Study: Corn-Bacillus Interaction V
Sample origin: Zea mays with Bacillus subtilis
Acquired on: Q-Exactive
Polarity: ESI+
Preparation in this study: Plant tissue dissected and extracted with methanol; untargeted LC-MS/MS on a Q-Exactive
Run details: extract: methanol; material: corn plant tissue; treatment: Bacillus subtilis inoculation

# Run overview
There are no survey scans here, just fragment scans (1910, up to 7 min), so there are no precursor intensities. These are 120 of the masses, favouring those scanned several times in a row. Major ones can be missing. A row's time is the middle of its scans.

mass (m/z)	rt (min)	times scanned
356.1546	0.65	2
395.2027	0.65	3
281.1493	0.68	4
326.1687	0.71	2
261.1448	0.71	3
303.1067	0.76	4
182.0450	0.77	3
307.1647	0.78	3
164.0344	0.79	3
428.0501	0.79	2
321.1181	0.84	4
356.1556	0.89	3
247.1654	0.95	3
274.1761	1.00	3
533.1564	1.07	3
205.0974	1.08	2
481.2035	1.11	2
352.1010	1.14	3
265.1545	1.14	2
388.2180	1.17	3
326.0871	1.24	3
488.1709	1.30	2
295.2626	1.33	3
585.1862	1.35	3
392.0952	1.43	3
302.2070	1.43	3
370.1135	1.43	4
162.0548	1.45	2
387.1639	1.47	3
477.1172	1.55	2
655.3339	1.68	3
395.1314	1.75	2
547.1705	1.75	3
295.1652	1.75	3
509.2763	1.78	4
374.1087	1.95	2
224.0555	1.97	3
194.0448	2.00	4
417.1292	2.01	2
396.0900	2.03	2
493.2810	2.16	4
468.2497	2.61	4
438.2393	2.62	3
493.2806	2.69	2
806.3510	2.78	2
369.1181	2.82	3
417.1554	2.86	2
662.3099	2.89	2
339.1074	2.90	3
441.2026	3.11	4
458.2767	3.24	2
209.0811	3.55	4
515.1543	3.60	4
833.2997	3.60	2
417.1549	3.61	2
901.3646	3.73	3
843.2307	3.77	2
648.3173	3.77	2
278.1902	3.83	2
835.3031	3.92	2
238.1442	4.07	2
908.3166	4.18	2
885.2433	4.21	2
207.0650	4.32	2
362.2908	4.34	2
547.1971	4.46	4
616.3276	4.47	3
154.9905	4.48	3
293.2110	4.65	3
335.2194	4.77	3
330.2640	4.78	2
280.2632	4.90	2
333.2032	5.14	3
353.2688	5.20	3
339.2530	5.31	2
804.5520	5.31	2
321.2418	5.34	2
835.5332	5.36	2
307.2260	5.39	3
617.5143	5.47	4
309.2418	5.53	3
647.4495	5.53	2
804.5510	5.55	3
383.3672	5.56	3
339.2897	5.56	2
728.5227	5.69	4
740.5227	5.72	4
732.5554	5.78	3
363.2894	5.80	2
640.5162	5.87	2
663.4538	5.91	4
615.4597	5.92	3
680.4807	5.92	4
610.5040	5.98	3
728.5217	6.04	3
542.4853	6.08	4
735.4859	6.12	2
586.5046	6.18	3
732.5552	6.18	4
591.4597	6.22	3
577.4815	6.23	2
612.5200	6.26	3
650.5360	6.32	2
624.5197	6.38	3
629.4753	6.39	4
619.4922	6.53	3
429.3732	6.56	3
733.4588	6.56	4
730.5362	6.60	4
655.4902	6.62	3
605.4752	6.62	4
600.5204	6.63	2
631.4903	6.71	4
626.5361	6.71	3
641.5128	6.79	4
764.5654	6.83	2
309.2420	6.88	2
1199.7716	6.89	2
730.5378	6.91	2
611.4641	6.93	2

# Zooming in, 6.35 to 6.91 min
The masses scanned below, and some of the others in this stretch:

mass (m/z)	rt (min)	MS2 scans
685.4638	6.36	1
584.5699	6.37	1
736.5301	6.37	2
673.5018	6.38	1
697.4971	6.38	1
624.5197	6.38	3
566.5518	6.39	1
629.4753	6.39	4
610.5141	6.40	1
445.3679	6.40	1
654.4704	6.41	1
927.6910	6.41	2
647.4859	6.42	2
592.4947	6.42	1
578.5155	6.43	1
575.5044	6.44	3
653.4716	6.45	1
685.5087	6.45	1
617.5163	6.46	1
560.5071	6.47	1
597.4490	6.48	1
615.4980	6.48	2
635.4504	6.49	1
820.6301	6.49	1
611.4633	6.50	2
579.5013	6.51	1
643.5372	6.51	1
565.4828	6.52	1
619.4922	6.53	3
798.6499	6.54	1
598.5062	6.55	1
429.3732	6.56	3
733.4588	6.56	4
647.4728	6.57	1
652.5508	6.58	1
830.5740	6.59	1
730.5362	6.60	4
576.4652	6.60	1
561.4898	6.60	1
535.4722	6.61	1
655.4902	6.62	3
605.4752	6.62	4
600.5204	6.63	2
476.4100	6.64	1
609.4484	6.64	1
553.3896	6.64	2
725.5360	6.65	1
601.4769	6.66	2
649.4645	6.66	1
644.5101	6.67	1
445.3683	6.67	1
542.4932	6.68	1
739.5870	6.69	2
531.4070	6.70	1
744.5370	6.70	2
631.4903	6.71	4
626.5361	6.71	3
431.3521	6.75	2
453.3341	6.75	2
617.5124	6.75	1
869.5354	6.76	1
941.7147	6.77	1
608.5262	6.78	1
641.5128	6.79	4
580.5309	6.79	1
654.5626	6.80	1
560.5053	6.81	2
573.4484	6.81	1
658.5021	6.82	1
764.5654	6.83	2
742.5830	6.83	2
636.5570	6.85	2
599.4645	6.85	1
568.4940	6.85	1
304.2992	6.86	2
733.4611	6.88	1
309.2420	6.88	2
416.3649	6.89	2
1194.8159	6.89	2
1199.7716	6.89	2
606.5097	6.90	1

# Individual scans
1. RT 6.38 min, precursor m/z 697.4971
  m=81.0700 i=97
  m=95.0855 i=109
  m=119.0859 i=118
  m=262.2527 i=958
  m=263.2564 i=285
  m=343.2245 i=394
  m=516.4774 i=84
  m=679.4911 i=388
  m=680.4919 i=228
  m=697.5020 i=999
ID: Low-mass fragments fit 119.0859 C9H11+, 95.0855 C7H11+, 81.0700 C6H9+.

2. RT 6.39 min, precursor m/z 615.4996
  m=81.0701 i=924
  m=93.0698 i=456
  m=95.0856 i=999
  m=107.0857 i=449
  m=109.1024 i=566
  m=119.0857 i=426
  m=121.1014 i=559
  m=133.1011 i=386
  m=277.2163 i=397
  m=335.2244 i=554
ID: Fragments: 121.1014 C9H13+, 95.0856 C7H11+, 81.0701 C6H9+. Ion C39H67O5+, likely [M+H]+ of C39H66O5; structure open. Class: Glycerolipids.

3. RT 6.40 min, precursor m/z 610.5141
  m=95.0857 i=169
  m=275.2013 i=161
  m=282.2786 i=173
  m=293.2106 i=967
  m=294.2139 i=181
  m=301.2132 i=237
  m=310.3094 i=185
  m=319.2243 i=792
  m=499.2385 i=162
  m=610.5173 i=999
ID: Low-mass fragments fit 95.0857 C7H11+.

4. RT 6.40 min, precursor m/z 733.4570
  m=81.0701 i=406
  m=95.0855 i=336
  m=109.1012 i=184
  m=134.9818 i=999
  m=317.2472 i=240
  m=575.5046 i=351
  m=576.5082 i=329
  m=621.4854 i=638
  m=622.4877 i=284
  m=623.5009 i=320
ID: Low-mass fragments fit 109.1012 C8H13+, 95.0855 C7H11+, 81.0701 C6H9+.

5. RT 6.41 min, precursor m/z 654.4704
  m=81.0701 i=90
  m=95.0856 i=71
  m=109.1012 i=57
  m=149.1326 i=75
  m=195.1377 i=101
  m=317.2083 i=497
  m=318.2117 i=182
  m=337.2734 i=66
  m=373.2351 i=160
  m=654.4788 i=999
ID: Low-mass fragments fit 149.1326 C11H17+, 109.1012 C8H13+, 95.0856 C7H11+, 81.0701 C6H9+.

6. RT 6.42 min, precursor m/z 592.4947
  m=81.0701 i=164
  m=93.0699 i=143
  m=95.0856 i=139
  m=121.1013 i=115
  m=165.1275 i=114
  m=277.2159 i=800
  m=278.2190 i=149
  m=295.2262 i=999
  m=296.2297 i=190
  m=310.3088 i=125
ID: Assigned product ions: 295.2262 C18H31O3+, 277.2159 C18H29O2+, 93.0699 C7H9+, 81.0701 C6H9+. Ion C36H66NO5+, likely [M+NH4]+ of C36H62O5; structure open.

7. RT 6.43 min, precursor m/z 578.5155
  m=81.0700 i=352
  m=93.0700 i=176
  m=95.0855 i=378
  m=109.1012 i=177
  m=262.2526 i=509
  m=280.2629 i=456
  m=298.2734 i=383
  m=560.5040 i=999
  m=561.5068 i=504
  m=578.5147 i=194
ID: Ion C36H68NO4+, likely [M+H]+ of C36H67NO4; structure open.

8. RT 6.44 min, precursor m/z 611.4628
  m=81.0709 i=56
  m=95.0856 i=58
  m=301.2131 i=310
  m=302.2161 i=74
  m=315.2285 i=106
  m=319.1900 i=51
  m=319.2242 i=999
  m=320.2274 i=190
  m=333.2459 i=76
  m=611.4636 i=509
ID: Ion C37H64NaO5+, likely [M+Na]+ of C37H64O5; structure open.

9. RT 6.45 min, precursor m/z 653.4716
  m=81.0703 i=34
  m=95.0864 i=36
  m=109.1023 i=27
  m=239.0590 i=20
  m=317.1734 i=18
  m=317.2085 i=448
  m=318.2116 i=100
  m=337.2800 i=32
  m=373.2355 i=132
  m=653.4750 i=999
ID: Fragments: 317.2085 C18H30NaO3+, 95.0864 C7H11+. Ion C39H66NaO6+, likely [M+Na]+ of C39H66O6; structure open.

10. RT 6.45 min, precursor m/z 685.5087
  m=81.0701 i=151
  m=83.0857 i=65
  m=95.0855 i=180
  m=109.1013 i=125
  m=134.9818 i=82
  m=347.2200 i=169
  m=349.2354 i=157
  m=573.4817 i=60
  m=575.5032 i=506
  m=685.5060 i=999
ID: Tentative composition C35H73O12+. The call may need more than this one scan.
Ranked candidates for C35H72O12 [M+H]+: CCCCCCCCCCCCCOCCOCCOCCOCCOCCOCCOCCOCCOCCOCCOCCO: 0.17; something else: 0.83

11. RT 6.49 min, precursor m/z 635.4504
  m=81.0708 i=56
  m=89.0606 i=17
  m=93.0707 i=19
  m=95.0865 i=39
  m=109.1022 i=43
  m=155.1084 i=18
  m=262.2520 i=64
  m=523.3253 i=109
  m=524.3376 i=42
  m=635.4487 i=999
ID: Fragment formulas: 523.3253 C27H48NaO8+, 109.1022 C8H13+, 95.0865 C7H11+, 93.0707 C7H9+, 81.0708 C6H9+. Tentative composition C35H64NaO8+.

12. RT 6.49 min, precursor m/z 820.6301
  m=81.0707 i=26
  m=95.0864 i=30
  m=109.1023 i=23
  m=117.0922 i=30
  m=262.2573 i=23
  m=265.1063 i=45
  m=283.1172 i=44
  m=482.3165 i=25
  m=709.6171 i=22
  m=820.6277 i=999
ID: Tentatively the lipid HexCer 40:2;O3 (C46H87NO9, [M+Na]+). This ion alone may not settle the call.

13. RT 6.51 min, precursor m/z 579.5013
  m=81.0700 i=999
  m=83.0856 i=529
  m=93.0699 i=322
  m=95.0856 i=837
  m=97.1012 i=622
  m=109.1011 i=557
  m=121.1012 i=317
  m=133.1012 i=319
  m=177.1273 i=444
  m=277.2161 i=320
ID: Ranked ion formulas (unconfirmed): C36H67O5+ 0.11. Low-mass fragments fit 109.1011 C8H13+, 97.1012 C7H13+, 95.0856 C7H11+, 83.0856 C6H11+, 81.0700 C6H9+.

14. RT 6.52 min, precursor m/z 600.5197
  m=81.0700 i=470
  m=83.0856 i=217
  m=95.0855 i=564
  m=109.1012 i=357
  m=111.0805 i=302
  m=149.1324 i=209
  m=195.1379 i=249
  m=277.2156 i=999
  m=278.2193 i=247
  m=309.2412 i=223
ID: Assigned product ions: 277.2156 C18H29O2+, 109.1012 C8H13+, 95.0855 C7H11+, 81.0700 C6H9+. Ion C35H70NO6+, likely [M+NH4]+ of C35H66O6; structure open.

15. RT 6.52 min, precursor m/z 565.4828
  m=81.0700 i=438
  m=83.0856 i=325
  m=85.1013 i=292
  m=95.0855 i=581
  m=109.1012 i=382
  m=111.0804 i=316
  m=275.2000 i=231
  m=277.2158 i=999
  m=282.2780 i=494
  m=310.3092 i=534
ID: Low-mass fragments fit 109.1012 C8H13+, 95.0855 C7H11+, 85.1013 C6H13+, 83.0856 C6H11+, 81.0700 C6H9+.

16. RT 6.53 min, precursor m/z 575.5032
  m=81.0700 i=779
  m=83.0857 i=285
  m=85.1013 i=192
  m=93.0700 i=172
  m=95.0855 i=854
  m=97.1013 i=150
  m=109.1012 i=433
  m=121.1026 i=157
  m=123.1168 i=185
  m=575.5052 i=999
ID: Ranked ion formulas (unconfirmed): C37H67O4+ 0.64. Low-mass fragments fit 109.1012 C8H13+, 95.0855 C7H11+, 85.1013 C6H13+, 83.0857 C6H11+, 81.0700 C6H9+.

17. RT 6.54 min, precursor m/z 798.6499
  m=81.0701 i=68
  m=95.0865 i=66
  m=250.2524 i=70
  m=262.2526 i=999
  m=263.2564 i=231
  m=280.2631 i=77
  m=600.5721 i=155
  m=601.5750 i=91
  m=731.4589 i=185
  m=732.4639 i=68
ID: Elutes with scan 12, and the two masses fit one molecule, C46H87NO9, as [M+Na]+ there and [M+H]+ here. Fragments: 600.5721 C40H74NO2+, 280.2631 C18H34NO+, 262.2526 C18H32N+, 250.2524 C17H32N+. Tentatively the lipid HexCer 40:2;O3 (C46H87NO9, [M+H]+).

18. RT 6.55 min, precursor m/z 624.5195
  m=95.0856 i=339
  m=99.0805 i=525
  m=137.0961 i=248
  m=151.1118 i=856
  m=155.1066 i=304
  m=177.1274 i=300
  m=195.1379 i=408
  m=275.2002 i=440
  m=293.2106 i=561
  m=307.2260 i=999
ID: Peaks explained: 307.2260 C19H31O3+, 151.1118 C10H15O+. Tentative composition C37H70NO6+.
Ranked candidates for C37H66O6 [M+NH4]+: CCCCCCCCC=CCCCCCCCC(=O)OC(C=CC(O)CCCCC)C(=O)CCCCCCCC(=O)OC (in silico): 0.10; something else: 0.90

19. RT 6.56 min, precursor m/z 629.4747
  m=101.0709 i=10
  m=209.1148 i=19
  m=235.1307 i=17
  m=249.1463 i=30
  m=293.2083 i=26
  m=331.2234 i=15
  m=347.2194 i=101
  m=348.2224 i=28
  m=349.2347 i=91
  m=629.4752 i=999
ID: Peaks explained: 349.2347 C19H34NaO4+, 249.1463 C13H22NaO3+. Tentative composition C37H66NaO6+.

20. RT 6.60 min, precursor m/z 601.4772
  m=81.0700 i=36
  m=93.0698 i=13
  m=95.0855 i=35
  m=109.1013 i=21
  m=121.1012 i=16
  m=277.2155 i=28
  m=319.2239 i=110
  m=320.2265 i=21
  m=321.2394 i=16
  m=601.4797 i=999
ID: Tentative composition C36H66NaO5+. A better scan would help confirm this.

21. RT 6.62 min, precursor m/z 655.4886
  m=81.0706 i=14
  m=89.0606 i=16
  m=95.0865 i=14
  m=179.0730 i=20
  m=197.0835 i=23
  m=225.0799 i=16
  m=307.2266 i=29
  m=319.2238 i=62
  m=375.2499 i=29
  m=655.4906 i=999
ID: Tentative composition C39H68NaO6+. A better scan would help confirm this.

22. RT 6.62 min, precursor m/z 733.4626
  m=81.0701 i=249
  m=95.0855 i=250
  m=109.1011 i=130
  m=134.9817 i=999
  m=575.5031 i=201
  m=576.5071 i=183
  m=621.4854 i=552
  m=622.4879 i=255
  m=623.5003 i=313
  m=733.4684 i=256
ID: Low-mass fragments fit 109.1011 C8H13+, 95.0855 C7H11+, 81.0701 C6H9+.

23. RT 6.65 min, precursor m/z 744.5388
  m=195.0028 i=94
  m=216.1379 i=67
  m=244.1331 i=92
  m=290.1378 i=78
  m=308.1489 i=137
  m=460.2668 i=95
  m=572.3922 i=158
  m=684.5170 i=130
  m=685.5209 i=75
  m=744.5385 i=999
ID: Losses from the precursor: C2H4O2 to 684.5170.

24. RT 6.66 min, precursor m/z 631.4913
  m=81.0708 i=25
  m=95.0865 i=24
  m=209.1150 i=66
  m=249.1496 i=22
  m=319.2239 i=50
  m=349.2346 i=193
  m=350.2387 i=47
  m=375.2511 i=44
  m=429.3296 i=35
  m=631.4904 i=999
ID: Fragments: 375.2511 C21H36NaO4+, 349.2346 C19H34NaO4+, 319.2239 C18H32NaO3+, 209.1150 C10H18NaO3+, 95.0865 C7H11+, 81.0708 C6H9+. Tentative composition C37H68NaO6+.

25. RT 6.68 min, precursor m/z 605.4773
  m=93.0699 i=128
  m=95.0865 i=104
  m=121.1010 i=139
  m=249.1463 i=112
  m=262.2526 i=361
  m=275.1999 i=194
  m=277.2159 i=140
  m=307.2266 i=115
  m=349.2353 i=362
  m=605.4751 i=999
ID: Appears at about the same time as scan 14, and the two masses fit one molecule, C35H66O6, as [M+NH4]+ there and [M+Na]+ here. The ion is then C35H66NaO6+.

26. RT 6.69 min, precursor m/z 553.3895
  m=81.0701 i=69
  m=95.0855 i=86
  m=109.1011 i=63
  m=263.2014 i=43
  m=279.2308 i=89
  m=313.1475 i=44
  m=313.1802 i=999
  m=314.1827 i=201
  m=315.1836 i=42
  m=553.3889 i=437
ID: Tentative composition C30H58NaO5S+. A better scan would help confirm this.
Ranked candidates for C30H58O5S [M+Na]+: Didodecyl 3,3'-sulphinylbispropionate, CCCCCCCCCCCCOC(=O)CC[S+]([O-])CCC(=O)OCCCCCCCCCCCC: 0.24; something else: 0.76

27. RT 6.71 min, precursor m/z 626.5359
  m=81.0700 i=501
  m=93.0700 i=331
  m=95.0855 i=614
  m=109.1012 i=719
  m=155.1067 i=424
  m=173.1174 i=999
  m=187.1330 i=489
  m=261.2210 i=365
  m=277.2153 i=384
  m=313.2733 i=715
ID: Tentative composition C37H72NO6+.

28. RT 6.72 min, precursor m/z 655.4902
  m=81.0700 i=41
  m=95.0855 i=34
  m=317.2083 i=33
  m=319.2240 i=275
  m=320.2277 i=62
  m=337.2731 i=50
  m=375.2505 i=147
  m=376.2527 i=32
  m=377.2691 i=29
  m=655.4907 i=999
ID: Assigned product ions: 319.2240 C18H32NaO3+, 95.0855 C7H11+, 81.0700 C6H9+. Ion C39H68NaO6+, likely [M+Na]+ of C39H68O6; structure open.

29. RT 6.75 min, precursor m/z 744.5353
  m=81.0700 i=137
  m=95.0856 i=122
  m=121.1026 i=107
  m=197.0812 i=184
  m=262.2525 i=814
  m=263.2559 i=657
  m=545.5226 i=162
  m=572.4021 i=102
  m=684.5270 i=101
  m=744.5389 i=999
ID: Low-mass fragments fit 95.0856 C7H11+, 81.0700 C6H9+.

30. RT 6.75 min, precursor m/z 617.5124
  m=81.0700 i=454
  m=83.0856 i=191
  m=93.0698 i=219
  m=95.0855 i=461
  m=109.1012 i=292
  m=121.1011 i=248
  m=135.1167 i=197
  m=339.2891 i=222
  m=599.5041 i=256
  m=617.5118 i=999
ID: Assigned product ions: 599.5041 C39H67O4+, 109.1012 C8H13+, 95.0855 C7H11+, 81.0700 C6H9+. Tentative composition C39H69O5+.

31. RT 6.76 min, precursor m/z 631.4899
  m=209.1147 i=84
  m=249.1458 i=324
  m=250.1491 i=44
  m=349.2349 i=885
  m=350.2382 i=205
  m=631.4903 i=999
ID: Ion C37H68NaO6+, likely [M+Na]+ of C37H68O6; structure open.

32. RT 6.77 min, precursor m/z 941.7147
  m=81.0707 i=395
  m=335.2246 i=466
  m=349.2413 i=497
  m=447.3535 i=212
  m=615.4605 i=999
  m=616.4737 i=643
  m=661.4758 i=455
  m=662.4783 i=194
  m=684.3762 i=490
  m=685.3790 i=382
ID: Low-mass fragments fit 81.0707 C6H9+.

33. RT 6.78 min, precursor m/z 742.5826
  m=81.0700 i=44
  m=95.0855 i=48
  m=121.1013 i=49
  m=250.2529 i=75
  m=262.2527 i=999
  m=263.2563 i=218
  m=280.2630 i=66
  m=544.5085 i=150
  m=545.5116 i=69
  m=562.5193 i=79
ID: Assigned ions: 562.5193 C36H68NO3+, 544.5085 C36H66NO2+, 280.2630 C18H34NO+, 262.2527 C18H32N+, 250.2529 C17H32N+, 121.1013 C9H13+. [M+H]+ of HexCer 36:2;O3, C42H79NO9.

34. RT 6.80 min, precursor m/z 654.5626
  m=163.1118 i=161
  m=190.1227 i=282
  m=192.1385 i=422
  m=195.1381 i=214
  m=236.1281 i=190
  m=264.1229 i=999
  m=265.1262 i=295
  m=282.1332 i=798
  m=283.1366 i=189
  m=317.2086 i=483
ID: Tentative composition C39H76NO6+. A better scan would help confirm this.

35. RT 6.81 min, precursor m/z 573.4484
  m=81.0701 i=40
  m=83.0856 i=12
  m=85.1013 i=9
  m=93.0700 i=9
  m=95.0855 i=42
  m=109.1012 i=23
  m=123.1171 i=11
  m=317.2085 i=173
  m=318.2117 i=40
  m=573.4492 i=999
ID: Tentative composition C34H62NaO5+.

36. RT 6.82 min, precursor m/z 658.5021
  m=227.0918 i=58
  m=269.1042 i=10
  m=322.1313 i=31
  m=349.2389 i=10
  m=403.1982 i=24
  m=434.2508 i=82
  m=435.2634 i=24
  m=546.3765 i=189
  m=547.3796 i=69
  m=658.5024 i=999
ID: Ranked ion formulas (unconfirmed): C40H68NO6+ 0.36.

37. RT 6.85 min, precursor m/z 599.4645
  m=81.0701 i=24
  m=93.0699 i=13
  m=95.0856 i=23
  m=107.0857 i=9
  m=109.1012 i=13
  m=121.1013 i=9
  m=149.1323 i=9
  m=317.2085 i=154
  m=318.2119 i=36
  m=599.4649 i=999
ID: Ion C36H64NaO5+, likely [M+Na]+ of C36H64O5; structure open. This ion alone may not settle the call.

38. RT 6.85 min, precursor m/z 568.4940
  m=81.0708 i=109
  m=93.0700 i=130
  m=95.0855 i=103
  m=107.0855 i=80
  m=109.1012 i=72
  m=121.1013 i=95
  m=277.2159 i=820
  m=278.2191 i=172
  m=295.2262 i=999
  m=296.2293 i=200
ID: Ion C34H66NO5+, likely [M+NH4]+ of C34H62O5; structure open.

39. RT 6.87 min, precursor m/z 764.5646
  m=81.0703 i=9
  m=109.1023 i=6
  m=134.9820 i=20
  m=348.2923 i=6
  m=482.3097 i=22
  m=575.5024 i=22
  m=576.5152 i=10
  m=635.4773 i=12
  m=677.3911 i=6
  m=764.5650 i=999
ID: Appears at about the same time as scan 33, and together they fit one molecule, C42H79NO9, as [M+H]+ there and [M+Na]+ here. Tentatively the lipid HexCer 36:2;O3 (C42H79NO9, [M+Na]+). A better scan would help confirm this.

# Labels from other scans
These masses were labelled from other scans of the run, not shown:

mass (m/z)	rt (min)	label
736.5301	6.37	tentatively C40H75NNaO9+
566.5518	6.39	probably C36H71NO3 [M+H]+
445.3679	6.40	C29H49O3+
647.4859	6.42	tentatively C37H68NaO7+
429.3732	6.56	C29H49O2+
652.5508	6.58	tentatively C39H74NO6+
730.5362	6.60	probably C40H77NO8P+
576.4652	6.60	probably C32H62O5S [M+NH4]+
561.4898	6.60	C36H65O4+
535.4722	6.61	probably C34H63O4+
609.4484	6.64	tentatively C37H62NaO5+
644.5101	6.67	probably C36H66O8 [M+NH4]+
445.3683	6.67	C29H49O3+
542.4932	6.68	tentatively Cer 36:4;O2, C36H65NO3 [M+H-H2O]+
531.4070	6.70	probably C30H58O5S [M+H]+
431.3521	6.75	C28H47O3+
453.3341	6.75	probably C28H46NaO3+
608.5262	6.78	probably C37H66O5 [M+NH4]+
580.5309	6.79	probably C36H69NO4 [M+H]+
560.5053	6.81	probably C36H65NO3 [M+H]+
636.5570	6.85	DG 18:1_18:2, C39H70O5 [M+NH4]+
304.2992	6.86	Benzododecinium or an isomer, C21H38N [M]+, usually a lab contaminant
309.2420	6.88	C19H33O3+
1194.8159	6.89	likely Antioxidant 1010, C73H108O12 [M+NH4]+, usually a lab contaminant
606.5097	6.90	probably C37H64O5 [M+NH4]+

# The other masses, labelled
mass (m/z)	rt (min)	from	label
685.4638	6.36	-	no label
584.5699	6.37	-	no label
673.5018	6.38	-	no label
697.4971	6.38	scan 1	no label
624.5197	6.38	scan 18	tentatively C37H70NO6+
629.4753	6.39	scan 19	tentatively C37H66NaO6+
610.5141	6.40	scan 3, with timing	probably [M+2Na-H]+ of the molecule that gives 566.5518 (C36H71NO3)
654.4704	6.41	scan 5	no label
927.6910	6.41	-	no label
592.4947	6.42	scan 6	probably C36H62O5 [M+NH4]+
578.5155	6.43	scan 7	probably C36H67NO4 [M+H]+
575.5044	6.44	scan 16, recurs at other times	no label (perhaps background, or a peak's tail)
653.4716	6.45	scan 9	probably C39H66O6 [M+Na]+
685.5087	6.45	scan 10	tentatively C35H73O12+
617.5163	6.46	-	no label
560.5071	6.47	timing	probably [M+H-H2O]+ of the molecule that gives 578.5155 (C36H67NO4)
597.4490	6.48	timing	probably [M+Na]+ of the molecule that gives 592.4947 (C36H62O5)
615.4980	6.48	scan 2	probably C39H66O5 [M+H]+
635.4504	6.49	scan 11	tentatively C35H64NaO8+
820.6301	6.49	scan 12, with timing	probably [M+Na]+ of the molecule that gives 798.6499 (tentatively HexCer 40:2;O3)
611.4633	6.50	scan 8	probably C37H64O5 [M+Na]+
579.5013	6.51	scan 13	no label
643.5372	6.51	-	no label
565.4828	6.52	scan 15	no label
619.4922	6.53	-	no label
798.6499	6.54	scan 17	tentatively HexCer 40:2;O3, C46H87NO9 [M+H]+
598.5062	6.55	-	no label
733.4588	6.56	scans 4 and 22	no label
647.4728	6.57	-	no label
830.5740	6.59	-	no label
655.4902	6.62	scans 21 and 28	probably C39H68O6 [M+Na]+
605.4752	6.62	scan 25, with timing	probably [M+Na]+ of the molecule that gives 600.5204 (C35H66O6)
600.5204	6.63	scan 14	probably C35H66O6 [M+NH4]+
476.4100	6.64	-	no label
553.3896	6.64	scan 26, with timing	probably [M+Na]+ of the molecule that gives 531.4070 (C30H58O5S)
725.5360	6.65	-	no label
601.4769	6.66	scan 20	tentatively C36H66NaO5+
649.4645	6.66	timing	probably [M+Na]+ of the molecule that gives 644.5101 (C36H66O8)
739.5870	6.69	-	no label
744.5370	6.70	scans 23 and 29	no label
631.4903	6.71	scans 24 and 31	probably C37H68O6 [M+Na]+
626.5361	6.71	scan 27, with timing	probably [M+NH4]+ of the molecule that gives 631.4903 (C37H68O6)
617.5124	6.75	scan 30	tentatively C39H69O5+
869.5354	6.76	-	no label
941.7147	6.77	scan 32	no label
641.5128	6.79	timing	probably [M+Na]+ of the molecule that gives 636.5570 (DG 18:1_18:2)
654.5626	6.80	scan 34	tentatively C39H76NO6+
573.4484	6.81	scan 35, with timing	probably [M+Na]+ of the molecule that gives 568.4940 (C34H62O5)
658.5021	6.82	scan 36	no label
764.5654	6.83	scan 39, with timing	probably [M+Na]+ of the molecule that gives 742.5830 (HexCer 36:2;O3)
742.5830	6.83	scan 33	HexCer 36:2;O3, C42H79NO9 [M+H]+
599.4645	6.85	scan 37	probably C36H64O5 [M+Na]+
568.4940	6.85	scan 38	probably C34H62O5 [M+NH4]+
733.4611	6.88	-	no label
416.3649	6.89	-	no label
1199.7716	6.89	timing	probably [M+Na]+ of the molecule that gives 1194.8159 (likely Antioxidant 1010), usually a lab contaminant

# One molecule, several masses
- At 6.39 min, 2 masses probably come from one molecule, C36H71NO3: 566.5518 [M+H]+ and 610.5141 [M+2Na-H]+.
- At 6.42 min, 2 masses probably come from one molecule, C36H62O5: 592.4947 [M+NH4]+ and 597.4490 [M+Na]+.
- At 6.43 min, 2 masses probably come from one molecule, C36H67NO4: 578.5155 [M+H]+ and 560.5071 [M+H-H2O]+.
- At 6.54 min, 2 masses probably come from one molecule, tentatively HexCer 40:2;O3 (C46H87NO9): 798.6499 [M+H]+ and 820.6301 [M+Na]+.
- At 6.63 min, 2 masses probably come from one molecule, C35H66O6: 600.5204 [M+NH4]+ and 605.4752 [M+Na]+.
- At 6.67 min, 2 masses probably come from one molecule, C36H66O8: 644.5101 [M+NH4]+ and 649.4645 [M+Na]+.
- At 6.70 min, 2 masses probably come from one molecule, C30H58O5S: 531.4070 [M+H]+ and 553.3896 [M+Na]+.
- At 6.71 min, 2 masses probably come from one molecule, C37H68O6: 631.4903 [M+Na]+ and 626.5361 [M+NH4]+.
- At 6.83 min, 2 masses probably come from one molecule, HexCer 36:2;O3 (C42H79NO9): 742.5830 [M+H]+ and 764.5654 [M+Na]+.
- At 6.85 min, 2 masses probably come from one molecule, DG 18:1_18:2 (C39H70O5): 636.5570 [M+NH4]+ and 641.5128 [M+Na]+.
- At 6.85 min, 2 masses probably come from one molecule, C34H62O5: 568.4940 [M+NH4]+ and 573.4484 [M+Na]+.
- At 6.89 min, 2 masses probably come from one molecule, likely Antioxidant 1010 (C73H108O12), usually a lab contaminant: 1194.8159 [M+NH4]+ and 1199.7716 [M+Na]+.